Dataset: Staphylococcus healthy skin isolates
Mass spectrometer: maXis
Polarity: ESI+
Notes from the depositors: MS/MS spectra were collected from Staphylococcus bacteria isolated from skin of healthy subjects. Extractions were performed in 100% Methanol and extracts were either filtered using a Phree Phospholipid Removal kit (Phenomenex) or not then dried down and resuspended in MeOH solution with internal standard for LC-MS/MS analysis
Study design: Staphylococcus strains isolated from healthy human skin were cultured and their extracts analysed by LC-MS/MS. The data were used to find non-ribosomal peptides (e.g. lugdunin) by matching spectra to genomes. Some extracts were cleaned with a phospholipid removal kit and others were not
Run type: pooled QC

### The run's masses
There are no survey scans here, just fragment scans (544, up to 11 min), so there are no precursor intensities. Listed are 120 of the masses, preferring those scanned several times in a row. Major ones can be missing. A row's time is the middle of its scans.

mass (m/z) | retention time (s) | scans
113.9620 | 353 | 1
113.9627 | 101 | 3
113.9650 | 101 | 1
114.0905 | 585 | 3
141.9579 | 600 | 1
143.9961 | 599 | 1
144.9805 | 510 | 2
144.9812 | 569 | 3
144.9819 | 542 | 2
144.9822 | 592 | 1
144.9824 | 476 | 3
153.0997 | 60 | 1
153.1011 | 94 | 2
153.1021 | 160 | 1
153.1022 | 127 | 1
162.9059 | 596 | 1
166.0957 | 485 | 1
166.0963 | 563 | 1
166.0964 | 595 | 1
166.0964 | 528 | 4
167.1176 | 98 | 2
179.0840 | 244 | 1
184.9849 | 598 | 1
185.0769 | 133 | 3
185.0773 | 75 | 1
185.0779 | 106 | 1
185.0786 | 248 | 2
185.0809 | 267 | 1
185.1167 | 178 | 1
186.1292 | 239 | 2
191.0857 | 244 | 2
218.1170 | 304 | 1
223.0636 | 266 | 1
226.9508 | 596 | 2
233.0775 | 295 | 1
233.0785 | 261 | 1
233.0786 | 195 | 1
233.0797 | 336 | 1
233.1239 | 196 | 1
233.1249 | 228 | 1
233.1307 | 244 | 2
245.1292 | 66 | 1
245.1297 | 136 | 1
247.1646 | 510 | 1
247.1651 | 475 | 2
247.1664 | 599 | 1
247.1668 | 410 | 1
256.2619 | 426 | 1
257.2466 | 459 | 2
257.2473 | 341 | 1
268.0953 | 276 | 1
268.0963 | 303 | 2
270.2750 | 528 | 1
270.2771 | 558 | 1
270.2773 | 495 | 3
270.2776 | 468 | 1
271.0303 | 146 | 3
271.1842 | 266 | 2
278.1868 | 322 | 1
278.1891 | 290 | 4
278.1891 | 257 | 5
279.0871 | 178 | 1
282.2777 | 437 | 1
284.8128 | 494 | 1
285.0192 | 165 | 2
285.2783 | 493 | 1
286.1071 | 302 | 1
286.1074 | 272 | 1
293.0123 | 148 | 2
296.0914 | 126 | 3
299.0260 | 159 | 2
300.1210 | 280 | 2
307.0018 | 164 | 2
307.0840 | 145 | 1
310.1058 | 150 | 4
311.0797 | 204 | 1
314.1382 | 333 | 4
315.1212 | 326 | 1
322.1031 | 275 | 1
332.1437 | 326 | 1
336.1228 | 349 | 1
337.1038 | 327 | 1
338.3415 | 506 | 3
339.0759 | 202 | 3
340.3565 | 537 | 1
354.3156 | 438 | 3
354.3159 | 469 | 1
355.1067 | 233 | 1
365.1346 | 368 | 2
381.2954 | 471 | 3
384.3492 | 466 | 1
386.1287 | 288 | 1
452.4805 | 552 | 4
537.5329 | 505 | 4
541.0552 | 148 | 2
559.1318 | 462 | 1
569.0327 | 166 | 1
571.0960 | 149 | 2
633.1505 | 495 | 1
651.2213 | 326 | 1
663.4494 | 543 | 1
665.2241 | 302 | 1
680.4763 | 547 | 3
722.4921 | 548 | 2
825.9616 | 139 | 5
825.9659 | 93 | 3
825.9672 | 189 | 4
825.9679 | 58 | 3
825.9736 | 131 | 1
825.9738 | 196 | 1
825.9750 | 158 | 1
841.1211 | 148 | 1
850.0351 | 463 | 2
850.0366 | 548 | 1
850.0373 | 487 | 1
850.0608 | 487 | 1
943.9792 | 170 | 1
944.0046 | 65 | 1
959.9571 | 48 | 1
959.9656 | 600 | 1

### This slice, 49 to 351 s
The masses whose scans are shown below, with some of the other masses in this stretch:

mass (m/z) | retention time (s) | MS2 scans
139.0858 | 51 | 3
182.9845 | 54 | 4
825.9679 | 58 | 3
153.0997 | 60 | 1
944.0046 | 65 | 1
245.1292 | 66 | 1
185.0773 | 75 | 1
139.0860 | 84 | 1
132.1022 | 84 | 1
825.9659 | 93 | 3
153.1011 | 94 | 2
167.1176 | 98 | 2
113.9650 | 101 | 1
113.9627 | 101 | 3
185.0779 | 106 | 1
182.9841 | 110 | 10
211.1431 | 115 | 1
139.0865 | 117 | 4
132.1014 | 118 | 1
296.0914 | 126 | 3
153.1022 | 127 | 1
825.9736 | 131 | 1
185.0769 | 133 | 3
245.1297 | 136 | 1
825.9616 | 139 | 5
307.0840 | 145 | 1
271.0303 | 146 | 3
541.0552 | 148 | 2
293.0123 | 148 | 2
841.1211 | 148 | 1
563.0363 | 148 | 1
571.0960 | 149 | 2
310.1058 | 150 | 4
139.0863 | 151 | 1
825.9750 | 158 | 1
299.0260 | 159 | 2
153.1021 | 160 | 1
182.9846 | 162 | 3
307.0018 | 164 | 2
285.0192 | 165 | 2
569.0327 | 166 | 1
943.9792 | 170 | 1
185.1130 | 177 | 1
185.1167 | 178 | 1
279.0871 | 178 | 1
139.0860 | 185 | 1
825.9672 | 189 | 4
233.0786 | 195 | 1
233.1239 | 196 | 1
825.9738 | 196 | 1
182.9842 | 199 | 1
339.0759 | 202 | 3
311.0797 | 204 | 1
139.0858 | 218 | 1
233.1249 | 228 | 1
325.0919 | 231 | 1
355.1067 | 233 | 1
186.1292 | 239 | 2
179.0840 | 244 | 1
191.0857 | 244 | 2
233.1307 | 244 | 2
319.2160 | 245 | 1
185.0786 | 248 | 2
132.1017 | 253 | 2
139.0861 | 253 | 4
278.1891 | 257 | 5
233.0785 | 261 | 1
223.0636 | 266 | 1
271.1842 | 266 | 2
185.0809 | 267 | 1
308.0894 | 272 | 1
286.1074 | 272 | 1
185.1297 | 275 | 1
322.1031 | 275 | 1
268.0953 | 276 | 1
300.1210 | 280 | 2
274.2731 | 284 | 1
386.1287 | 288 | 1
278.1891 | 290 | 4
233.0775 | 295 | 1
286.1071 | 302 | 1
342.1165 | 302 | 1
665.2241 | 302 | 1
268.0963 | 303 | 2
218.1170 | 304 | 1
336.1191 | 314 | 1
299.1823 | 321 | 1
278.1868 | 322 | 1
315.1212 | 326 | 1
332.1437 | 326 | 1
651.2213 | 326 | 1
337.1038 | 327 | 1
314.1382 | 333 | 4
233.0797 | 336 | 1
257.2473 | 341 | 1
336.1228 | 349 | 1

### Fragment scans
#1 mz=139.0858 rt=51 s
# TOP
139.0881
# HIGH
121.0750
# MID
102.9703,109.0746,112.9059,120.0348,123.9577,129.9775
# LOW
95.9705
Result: Likely formula C7H10N2O ([M+H]+, ion C7H11N2O+).
Possible structures for C7H10N2O [M+H]+ (probability): 11% (5,6-dimethylpyrimidin-4-yl)methanol, Cc1ncnc(CO)c1C; 5% 2-(5-methylpyrimidin-2-yl)ethanol, Cc1cnc(CCO)nc1; 5% 3-(2-methyl-1H-imidazol-5-yl)prop-2-en-1-ol, Cc1ncc(C=CCO)[nH]1; 4% [2-(methylamino)-3-pyridinyl]methanol, CNc1ncccc1CO; 75% other
Peak formulas, by exact mass: m/z 139.0881 precursor; m/z 121.0750 C7H9N2+ (H2O lost); m/z 109.0746 C6H9N2+ (CH2O lost)

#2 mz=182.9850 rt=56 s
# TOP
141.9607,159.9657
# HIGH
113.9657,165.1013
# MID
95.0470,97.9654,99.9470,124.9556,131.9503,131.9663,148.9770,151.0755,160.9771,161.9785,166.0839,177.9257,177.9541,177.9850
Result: Reads as inorganic or metal-containing ion. A better scan would help confirm this.

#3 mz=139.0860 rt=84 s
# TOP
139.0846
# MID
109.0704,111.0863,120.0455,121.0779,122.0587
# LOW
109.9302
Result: Ion formula C7H11N2O+; adduct and structure open. A better scan would help confirm this.

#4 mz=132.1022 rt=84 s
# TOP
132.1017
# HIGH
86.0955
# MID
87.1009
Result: Likely formula C6H13NO2 ([M+H]+, ion C6H14NO2+). Likely class: Carboxylic acids and derivatives. A better scan would help confirm this.
Possible structures for C6H13NO2 [M+H]+ (probability): 27% Leucine, CC(C)CC(N)C(=O)O; 73% other
Peak formulas, by exact mass: m/z 132.1017 precursor; m/z 86.0955 C5H12N+ (CH2O2 lost)

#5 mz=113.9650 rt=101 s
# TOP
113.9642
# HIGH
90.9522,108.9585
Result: Reads as inorganic or metal-containing ion.

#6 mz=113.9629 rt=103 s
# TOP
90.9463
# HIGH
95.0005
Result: Reads as inorganic or metal-containing ion. A better scan would help confirm this.

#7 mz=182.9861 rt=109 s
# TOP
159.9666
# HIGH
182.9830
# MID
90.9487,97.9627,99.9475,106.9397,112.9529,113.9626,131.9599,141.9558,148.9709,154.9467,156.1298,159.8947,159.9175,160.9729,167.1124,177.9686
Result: Reads as inorganic or metal-containing ion. A better scan would help confirm this.

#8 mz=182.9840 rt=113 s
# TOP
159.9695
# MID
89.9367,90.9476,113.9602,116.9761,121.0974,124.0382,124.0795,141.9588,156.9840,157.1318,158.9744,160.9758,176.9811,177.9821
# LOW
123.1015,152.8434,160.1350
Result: Reads as inorganic or metal-containing ion.

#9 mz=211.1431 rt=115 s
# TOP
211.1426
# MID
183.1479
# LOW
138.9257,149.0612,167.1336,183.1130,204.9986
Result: Likely formula C11H18N2O2 ([M+H]+, ion C11H19N2O2+).
Possible structures for C11H18N2O2 [M+H]+ (probability): 18% Cyclo(proline-leucine), CC(C)CC1NC(=O)C2CCCN2C1=O; 82% other
Peak formulas, by exact mass: m/z 211.1426 precursor; m/z 183.1479 C10H19N2O+ (CO lost); m/z 183.1130 C9H15N2O2+ (C2H4 lost)

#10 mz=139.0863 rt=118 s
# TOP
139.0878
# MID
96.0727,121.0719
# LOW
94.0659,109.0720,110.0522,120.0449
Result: Ion formula C7H11N2O+; adduct and structure open. A better scan would help confirm this.

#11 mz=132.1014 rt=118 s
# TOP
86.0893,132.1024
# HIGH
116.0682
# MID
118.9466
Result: Ion formula probably C6H14NO2+.

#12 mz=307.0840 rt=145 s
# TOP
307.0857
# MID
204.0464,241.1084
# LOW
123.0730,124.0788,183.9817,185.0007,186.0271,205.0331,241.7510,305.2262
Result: [M+H]+ of C13H14N4O3S; a weak lead is Cc1cc(C)nc(NS(=O)(=O)c2ccc(NC=O)cc2)n1 or something close to it. Likely class: Benzene and substituted derivatives. A better scan would help confirm this.
Possible structures for C13H14N4O3S [M+H]+ (probability): 37% Cc1cc(C)nc(NS(=O)(=O)c2ccc(NC=O)cc2)n1; 9% formylsulfamethin, Cc1cc(NS(=O)(=O)c2ccc(NC=O)cc2)nc(C)n1; 3% C=Nc1ccc(S(=O)(=O)Nc2nc(C)cc(C)n2)cc1O (in silico); 51% other
Peak formulas, by exact mass: m/z 307.0857 precursor; m/z 241.1084 C13H13N4O+ (H2O2S lost); m/z 204.0464 C11H10NOS+ (C2H5N3O2 lost); m/z 185.0007 C6H5N2O3S+ (C7H10N2 lost)

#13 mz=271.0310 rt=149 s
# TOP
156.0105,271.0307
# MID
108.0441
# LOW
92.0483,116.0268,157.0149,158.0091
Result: [M+H]+, C9H10N4O2S2, Cc1nnc(NS(=O)(=O)c2ccc(N)cc2)s1, sulfamethizole [level 2] No standard was run, so an isomer is possible.
Peak formulas, by exact mass: m/z 271.0307 precursor; m/z 158.0091 C6H8NS2+ (C3H3N3O2 lost); m/z 156.0105 C6H6NO2S+ (*S(=O)(=O)c1ccc(N)cc1); m/z 116.0268 C3H6N3S+ (C6H5NO2S lost); m/z 108.0441 C6H6NO+ (C3H5N3OS2 lost); m/z 92.0483 C6H6N+ (*c1ccc(N)cc1)

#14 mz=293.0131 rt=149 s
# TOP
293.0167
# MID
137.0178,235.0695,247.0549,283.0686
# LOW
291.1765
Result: Appears at about the same time as scan 13, and the two masses fit one molecule, C9H10N4O2S2, as [M+H]+ there and [M+Na]+ here. The ion is then C9H10N4NaO2S2+.

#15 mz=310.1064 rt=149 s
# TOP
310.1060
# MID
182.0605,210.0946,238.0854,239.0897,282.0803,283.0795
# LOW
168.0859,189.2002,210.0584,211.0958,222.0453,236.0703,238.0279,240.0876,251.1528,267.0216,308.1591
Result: Ion formula probably C18H16NO4+. A better scan would help confirm this.

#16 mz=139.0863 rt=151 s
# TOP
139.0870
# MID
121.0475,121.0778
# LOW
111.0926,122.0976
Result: Ion formula C7H11N2O+; adduct and structure open. A better scan would help confirm this.

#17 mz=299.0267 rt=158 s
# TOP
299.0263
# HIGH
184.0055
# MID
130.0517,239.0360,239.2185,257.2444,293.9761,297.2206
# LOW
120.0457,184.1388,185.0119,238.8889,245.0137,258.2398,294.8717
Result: Ion formula probably C10H11N4O3S2+. A better scan would help confirm this.
Possible structures for C10H10N4O3S2 [M+H]+ (probability): 7% Cc1nnc(NS(=O)(=O)c2ccc(NC=O)cc2)s1 (in silico); 3% 4-[(5-methyl-1,3,4-thiadiazol-2-yl)sulfamoyl]benzamide, Cc1nnc(NS(=O)(=O)c2ccc(C(N)=O)cc2)s1; 90% other
Peak formulas, by exact mass: m/z 299.0263 precursor; m/z 185.0119 C5H5N4O2S+ (C5H6OS lost); m/z 184.0055 C7H6NO3S+ (C3H5N3S lost)

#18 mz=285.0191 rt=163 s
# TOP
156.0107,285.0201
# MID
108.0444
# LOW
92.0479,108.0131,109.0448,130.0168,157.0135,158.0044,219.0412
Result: C10H9ClN4O2S, seen as [M+H]+; assigned to Sulfachloropyridazine, Nc1ccc(S(=O)(=O)Nc2ccc(Cl)nn2)cc1. Likely class: Benzene and substituted derivatives.
Possible structures for C10H9ClN4O2S [M+H]+ (probability): 91% Sulfachloropyridazine, Nc1ccc(S(=O)(=O)Nc2ccc(Cl)nn2)cc1; 4% Sulfaclozine, Nc1ccc(S(=O)(=O)Nc2cncc(Cl)n2)cc1; 5% other
Peak formulas, by exact mass: m/z 285.0201 precursor; m/z 156.0107 C6H6NO2S+ (*S(=O)(=O)c1ccc(N)cc1); m/z 108.0444 C6H6NO+ (C4H4ClN3OS lost); m/z 92.0479 C6H6N+ (*c1ccc(N)cc1)

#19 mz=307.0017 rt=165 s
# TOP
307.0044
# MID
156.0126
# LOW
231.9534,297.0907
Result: Appears at about the same time as scan 18, and together they fit one molecule, C10H9ClN4O2S, as [M+H]+ there and [M+Na]+ here. So this ion is probably C10H9ClN4NaO2S+.

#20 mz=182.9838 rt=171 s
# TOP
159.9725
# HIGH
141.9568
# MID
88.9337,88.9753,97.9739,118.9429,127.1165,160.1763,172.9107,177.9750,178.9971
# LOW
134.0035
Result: Reads as inorganic or metal-containing ion.

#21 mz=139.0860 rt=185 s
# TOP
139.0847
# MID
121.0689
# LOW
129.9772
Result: Ion formula probably C7H11N2O+. A better scan would help confirm this.

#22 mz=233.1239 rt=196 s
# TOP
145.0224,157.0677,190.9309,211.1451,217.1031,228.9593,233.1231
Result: Ion formula probably C11H18N2NaO2+. This ion alone may not settle the call.

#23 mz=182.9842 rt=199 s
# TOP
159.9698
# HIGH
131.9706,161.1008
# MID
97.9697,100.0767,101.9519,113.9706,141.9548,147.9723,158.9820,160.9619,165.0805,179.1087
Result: Reads as inorganic or metal-containing ion. A better scan would help confirm this.

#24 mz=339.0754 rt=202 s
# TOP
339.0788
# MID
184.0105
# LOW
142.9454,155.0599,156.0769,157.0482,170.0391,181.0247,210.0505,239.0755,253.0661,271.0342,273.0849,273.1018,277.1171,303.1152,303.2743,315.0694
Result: Ion formula probably C13H15N4O5S+. A better scan would help confirm this.
Possible structures for C13H14N4O5S [M+H]+ (probability): 7% COc1cc(NS(=O)(=O)c2ccc(NC=O)cc2)nc(OC)n1; 7% COc1cc(OC)nc(NS(=O)(=O)c2ccc(NC=O)cc2)n1 (in silico); 86% other
Peak formulas, by exact mass: m/z 339.0788 precursor; m/z 253.0661 C11H13N2O3S+ (C2H2N2O2 lost); m/z 210.0505 C8H8N3O4+ (C5H7NOS lost); m/z 181.0247 C7H5N2O4+ (C6H10N2OS lost); m/z 170.0391 C6H8N3OS+ (C7H7NO4 lost); m/z 157.0482 C7H9O4+ (C6H6N4OS lost); m/z 156.0769 C6H10N3O2+ (C7H5NO3S lost)

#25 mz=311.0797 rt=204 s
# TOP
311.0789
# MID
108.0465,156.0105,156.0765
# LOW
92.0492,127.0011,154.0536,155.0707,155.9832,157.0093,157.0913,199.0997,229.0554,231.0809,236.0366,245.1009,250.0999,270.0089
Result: Likely formula C12H14N4O4S ([M+H]+, ion C12H15N4O4S+). Likely class: Benzene and substituted derivatives. A better scan would help confirm this.
Possible structures for C12H14N4O4S [M+H]+ (probability): 16% Sulfadimethoxine, COc1cc(NS(=O)(=O)c2ccc(N)cc2)nc(OC)n1; 11% Sulfadoxine, COc1ncnc(NS(=O)(=O)c2ccc(N)cc2)c1OC; 3% sulphamoprine, COc1cc(OC)nc(NS(=O)(=O)c2ccc(N)cc2)n1; 70% other
Peak formulas, by exact mass: m/z 311.0789 precursor; m/z 245.1009 C12H13N4O2+ (H2O2S lost); m/z 236.0366 C11H10NO3S+ (CH5N3O lost); m/z 229.0554 C11H9N4S+; m/z 156.0765 C6H10N3O2+ (C6H5NO2S lost); m/z 156.0105 C6H6NO2S+ (C6H9N3O2 lost); m/z 155.0707 C8H11O3+ (C4H4N4OS lost); m/z 108.0465 C3H10NOS+; m/z 92.0492 C6H6N+

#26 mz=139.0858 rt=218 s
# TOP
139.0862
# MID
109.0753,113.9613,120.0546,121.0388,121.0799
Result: Likely formula C7H10N2O ([M+H]+, ion C7H11N2O+).

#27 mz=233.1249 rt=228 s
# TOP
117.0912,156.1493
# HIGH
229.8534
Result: Ion formula probably C11H18N2NaO2+. This ion alone may not settle the call.

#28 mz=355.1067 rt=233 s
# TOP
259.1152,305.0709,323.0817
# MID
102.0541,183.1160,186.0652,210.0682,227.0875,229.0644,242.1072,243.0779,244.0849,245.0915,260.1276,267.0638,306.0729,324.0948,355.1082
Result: Precursor loses CH4O to 323.0817. Fragments with one fitting formula: 102.0541 C4H8NO2+.

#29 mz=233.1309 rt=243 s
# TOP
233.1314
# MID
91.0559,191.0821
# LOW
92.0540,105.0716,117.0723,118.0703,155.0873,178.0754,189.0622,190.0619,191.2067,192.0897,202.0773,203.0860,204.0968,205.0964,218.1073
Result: Ion formula C18H17+; adduct and structure open. A better scan would help confirm this.

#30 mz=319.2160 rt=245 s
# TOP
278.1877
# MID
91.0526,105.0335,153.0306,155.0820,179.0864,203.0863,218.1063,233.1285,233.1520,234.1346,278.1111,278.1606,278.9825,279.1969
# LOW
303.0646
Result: Ion formula probably C22H27N2+. This ion alone may not settle the call.
Peak formulas, by exact mass: m/z 278.1877 C20H24N+ (C2H3N lost); m/z 203.0863 C16H11+ (C6H16N2 lost); m/z 179.0864 C14H11+ (C8H16N2 lost); m/z 91.0526 C7H7+

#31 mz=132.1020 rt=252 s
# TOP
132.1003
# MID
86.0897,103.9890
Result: Ion formula C6H14NO2+; adduct and structure open. A better scan would help confirm this.

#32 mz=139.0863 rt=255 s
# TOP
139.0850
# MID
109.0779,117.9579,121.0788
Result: Ion formula C7H11N2O+; adduct and structure open. A better scan would help confirm this.

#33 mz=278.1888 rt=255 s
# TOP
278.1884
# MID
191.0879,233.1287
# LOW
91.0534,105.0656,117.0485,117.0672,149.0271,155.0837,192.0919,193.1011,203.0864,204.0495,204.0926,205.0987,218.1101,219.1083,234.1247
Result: Ion formula C20H24N+; adduct and structure open. A better scan would help confirm this.

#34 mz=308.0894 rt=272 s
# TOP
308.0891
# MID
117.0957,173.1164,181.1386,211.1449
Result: Ion formula C16H15NNaO4+; adduct and structure open. This ion alone may not settle the call.

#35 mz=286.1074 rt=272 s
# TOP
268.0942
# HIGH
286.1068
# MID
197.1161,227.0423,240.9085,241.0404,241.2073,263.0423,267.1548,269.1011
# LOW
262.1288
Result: [M+H]+ of C16H15NO4, probably Coumarin 343, O=C(O)c1cc2cc3c4c(c2oc1=O)CCCN4CCC3.
Possible structures for C16H15NO4 [M+H]+ (probability): 74% Coumarin 343, O=C(O)c1cc2cc3c4c(c2oc1=O)CCCN4CCC3; 26% other
Peak formulas, by exact mass: m/z 286.1068 precursor; m/z 268.0942 C16H14NO3+ (H2O lost)

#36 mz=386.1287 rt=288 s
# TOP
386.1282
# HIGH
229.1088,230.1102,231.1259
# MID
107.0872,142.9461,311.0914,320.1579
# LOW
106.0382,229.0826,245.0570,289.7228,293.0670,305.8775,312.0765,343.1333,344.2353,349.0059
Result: Likely formula C18H19N5O3S ([M+H]+, ion C18H20N5O3S+).
Possible structures for C18H19N5O3S [M+H]+ (probability): 30% Nc1ccc(S(=O)(=O)Nc2nc3ccccc3nc2N2CCOCC2)cc1; 70% other
Peak formulas, by exact mass: m/z 386.1282 precursor; m/z 312.0765 C16H14N3O2S+ (C2H6N2O lost); m/z 231.1259 C12H15N4O+ (C6H5NO2S lost); m/z 107.0872 C8H11+; m/z 106.0382 C5H4N3+

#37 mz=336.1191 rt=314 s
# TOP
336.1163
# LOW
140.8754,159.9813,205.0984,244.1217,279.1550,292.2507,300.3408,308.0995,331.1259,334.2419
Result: Ion formula probably C18H19NNaO4+. This ion alone may not settle the call.

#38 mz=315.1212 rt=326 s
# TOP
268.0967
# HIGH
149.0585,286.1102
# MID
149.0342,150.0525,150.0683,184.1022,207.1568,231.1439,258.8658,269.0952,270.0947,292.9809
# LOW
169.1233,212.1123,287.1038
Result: Ion formula probably C18H19O5+. Much of the strong signal is not assigned to this ion.

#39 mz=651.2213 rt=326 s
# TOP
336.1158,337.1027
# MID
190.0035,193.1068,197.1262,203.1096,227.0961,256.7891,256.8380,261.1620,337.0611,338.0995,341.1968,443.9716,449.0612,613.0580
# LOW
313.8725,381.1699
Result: [2M+Na]+ of C18H18O5; best candidate, uncertain: Diethylene glycol dibenzoate, O=C(OCCOCCOC(=O)c1ccccc1)c1ccccc1. This ion alone may not settle the call.
Peak formulas, by exact mass: m/z 449.0612 C25H14NaO7+; m/z 193.1068 C8H17O5+

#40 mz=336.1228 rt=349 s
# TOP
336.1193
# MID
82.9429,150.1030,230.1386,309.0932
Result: [M+Na]+ of C18H19NO4; best candidate, uncertain: Coumarin 314, CCOC(=O)c1cc2cc3c4c(c2oc1=O)CCCN4CCC3. This ion alone may not settle the call.

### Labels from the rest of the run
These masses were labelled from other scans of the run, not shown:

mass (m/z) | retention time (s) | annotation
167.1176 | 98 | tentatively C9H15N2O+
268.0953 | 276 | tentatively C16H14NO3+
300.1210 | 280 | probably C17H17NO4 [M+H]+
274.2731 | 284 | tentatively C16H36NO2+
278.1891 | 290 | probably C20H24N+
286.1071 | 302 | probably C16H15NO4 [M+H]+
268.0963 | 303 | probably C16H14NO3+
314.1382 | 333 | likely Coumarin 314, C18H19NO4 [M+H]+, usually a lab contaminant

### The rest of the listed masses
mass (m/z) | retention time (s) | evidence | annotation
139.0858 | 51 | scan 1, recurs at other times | probably C7H10N2O [M+H]+ (perhaps background, or a peak's tail)
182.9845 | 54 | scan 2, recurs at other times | probably an inorganic or metal-containing ion (perhaps background, or a peak's tail)
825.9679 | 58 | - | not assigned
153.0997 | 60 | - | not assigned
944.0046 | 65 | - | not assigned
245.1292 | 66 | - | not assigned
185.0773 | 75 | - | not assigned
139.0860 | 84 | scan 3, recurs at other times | probably C7H11N2O+ (perhaps background, or a peak's tail)
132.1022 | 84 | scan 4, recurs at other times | probably C6H13NO2 [M+H]+ (perhaps background, or a peak's tail)
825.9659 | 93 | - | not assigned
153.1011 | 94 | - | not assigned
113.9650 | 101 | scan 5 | probably an inorganic or metal-containing ion
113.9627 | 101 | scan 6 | probably an inorganic or metal-containing ion
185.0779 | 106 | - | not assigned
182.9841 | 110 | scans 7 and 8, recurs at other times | probably an inorganic or metal-containing ion (perhaps background, or a peak's tail)
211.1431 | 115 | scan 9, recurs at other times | probably C11H18N2O2 [M+H]+ (perhaps background, or a peak's tail)
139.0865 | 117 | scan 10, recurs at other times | probably C7H11N2O+ (perhaps background, or a peak's tail)
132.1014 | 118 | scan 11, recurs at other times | tentatively C6H14NO2+ (perhaps background, or a peak's tail)
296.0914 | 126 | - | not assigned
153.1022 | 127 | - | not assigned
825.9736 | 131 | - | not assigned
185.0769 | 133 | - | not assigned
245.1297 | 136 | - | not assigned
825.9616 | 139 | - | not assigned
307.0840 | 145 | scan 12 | tentatively Cc1cc(C)nc(NS(=O)(=O)c2ccc(NC=O)cc2)n1 or an isomer, C13H14N4O3S [M+H]+
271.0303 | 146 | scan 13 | putatively sulfamethizole, C9H10N4O2S2 [M+H]+, often an added standard
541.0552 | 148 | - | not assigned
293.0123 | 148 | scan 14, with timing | probably [M+Na]+ of the molecule that gives 271.0303 (putatively sulfamethizole), often an added standard
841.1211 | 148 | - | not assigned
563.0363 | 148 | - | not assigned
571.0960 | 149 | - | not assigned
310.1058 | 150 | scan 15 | tentatively C18H16NO4+
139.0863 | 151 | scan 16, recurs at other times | probably C7H11N2O+ (perhaps background, or a peak's tail)
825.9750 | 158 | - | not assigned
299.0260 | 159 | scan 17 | tentatively C10H11N4O3S2+
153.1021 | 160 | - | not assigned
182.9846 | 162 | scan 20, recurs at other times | probably an inorganic or metal-containing ion (perhaps background, or a peak's tail)
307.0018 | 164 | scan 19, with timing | probably [M+Na]+ of the molecule that gives 285.0192 (Sulfachloropyridazine), often an added standard
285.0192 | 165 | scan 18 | Sulfachloropyridazine, C10H9ClN4O2S [M+H]+, often an added standard
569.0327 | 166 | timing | probably [2M+H]+ of the molecule that gives 285.0192 (Sulfachloropyridazine), often an added standard
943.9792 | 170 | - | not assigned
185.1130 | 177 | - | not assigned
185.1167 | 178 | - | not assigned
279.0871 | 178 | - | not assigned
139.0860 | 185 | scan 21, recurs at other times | tentatively C7H11N2O+ (perhaps background, or a peak's tail)
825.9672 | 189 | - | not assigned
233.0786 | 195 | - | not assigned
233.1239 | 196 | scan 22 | tentatively C11H18N2NaO2+
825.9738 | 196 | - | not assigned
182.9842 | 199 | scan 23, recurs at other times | probably an inorganic or metal-containing ion (perhaps background, or a peak's tail)
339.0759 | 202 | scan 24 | tentatively C13H15N4O5S+
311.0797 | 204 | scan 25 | probably C12H14N4O4S [M+H]+
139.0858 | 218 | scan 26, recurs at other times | probably C7H10N2O [M+H]+ (perhaps background, or a peak's tail)
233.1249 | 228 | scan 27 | tentatively C11H18N2NaO2+
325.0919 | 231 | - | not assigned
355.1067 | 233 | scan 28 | not assigned
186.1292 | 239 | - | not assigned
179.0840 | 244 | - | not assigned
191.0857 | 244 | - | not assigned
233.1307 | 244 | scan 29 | probably C18H17+
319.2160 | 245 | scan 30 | tentatively C22H27N2+
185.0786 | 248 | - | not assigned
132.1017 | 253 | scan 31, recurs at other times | probably C6H14NO2+ (perhaps background, or a peak's tail)
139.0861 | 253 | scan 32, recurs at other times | probably C7H11N2O+ (perhaps background, or a peak's tail)
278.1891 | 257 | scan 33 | probably C20H24N+
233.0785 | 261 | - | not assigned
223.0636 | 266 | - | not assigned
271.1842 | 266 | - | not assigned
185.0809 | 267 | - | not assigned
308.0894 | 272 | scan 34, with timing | probably [M+Na]+ of the molecule that gives 286.1074 (likely Coumarin 343), usually a lab contaminant
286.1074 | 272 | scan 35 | likely Coumarin 343, C16H15NO4 [M+H]+, usually a lab contaminant
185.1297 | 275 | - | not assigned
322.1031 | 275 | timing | probably [M+Na]+ of the molecule that gives 300.1210 (C17H17NO4)
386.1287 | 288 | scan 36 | probably C18H19N5O3S [M+H]+
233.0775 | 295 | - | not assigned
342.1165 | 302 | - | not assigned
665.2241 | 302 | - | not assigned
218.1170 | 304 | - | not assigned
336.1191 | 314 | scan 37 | tentatively C18H19NNaO4+
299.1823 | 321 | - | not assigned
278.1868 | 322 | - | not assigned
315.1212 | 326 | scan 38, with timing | probably [M+H]+ of the molecule that gives 651.2213 (tentatively Diethylene glycol dibenzoate), usually a lab contaminant
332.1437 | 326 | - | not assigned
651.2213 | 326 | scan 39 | tentatively Diethylene glycol dibenzoate, C18H18O5 [2M+Na]+, usually a lab contaminant
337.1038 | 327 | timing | probably [M+Na]+ of the molecule that gives 651.2213 (tentatively Diethylene glycol dibenzoate), usually a lab contaminant
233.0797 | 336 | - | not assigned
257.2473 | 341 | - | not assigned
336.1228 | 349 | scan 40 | tentatively Coumarin 314, C18H19NO4 [M+Na]+, usually a lab contaminant

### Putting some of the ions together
- At 146 s, 2 masses probably come from one molecule, putatively sulfamethizole (C9H10N4O2S2), often an added standard: 271.0303 [M+H]+ and 293.0123 [M+Na]+.
- At 165 s, 3 masses probably come from one molecule, Sulfachloropyridazine (C10H9ClN4O2S), often an added standard: 285.0192 [M+H]+, 307.0018 [M+Na]+ and 569.0327 [2M+H]+.
- At 272 s, 2 masses probably come from one molecule, likely Coumarin 343 (C16H15NO4), usually a lab contaminant: 286.1074 [M+H]+ and 308.0894 [M+Na]+.
- At 280 s, 2 masses probably come from one molecule, C17H17NO4: 300.1210 [M+H]+ and 322.1031 [M+Na]+.
- At 326 s, 3 masses probably come from one molecule, tentatively Diethylene glycol dibenzoate (C18H18O5), usually a lab contaminant: 651.2213 [2M+Na]+, 315.1212 [M+H]+ and 337.1038 [M+Na]+.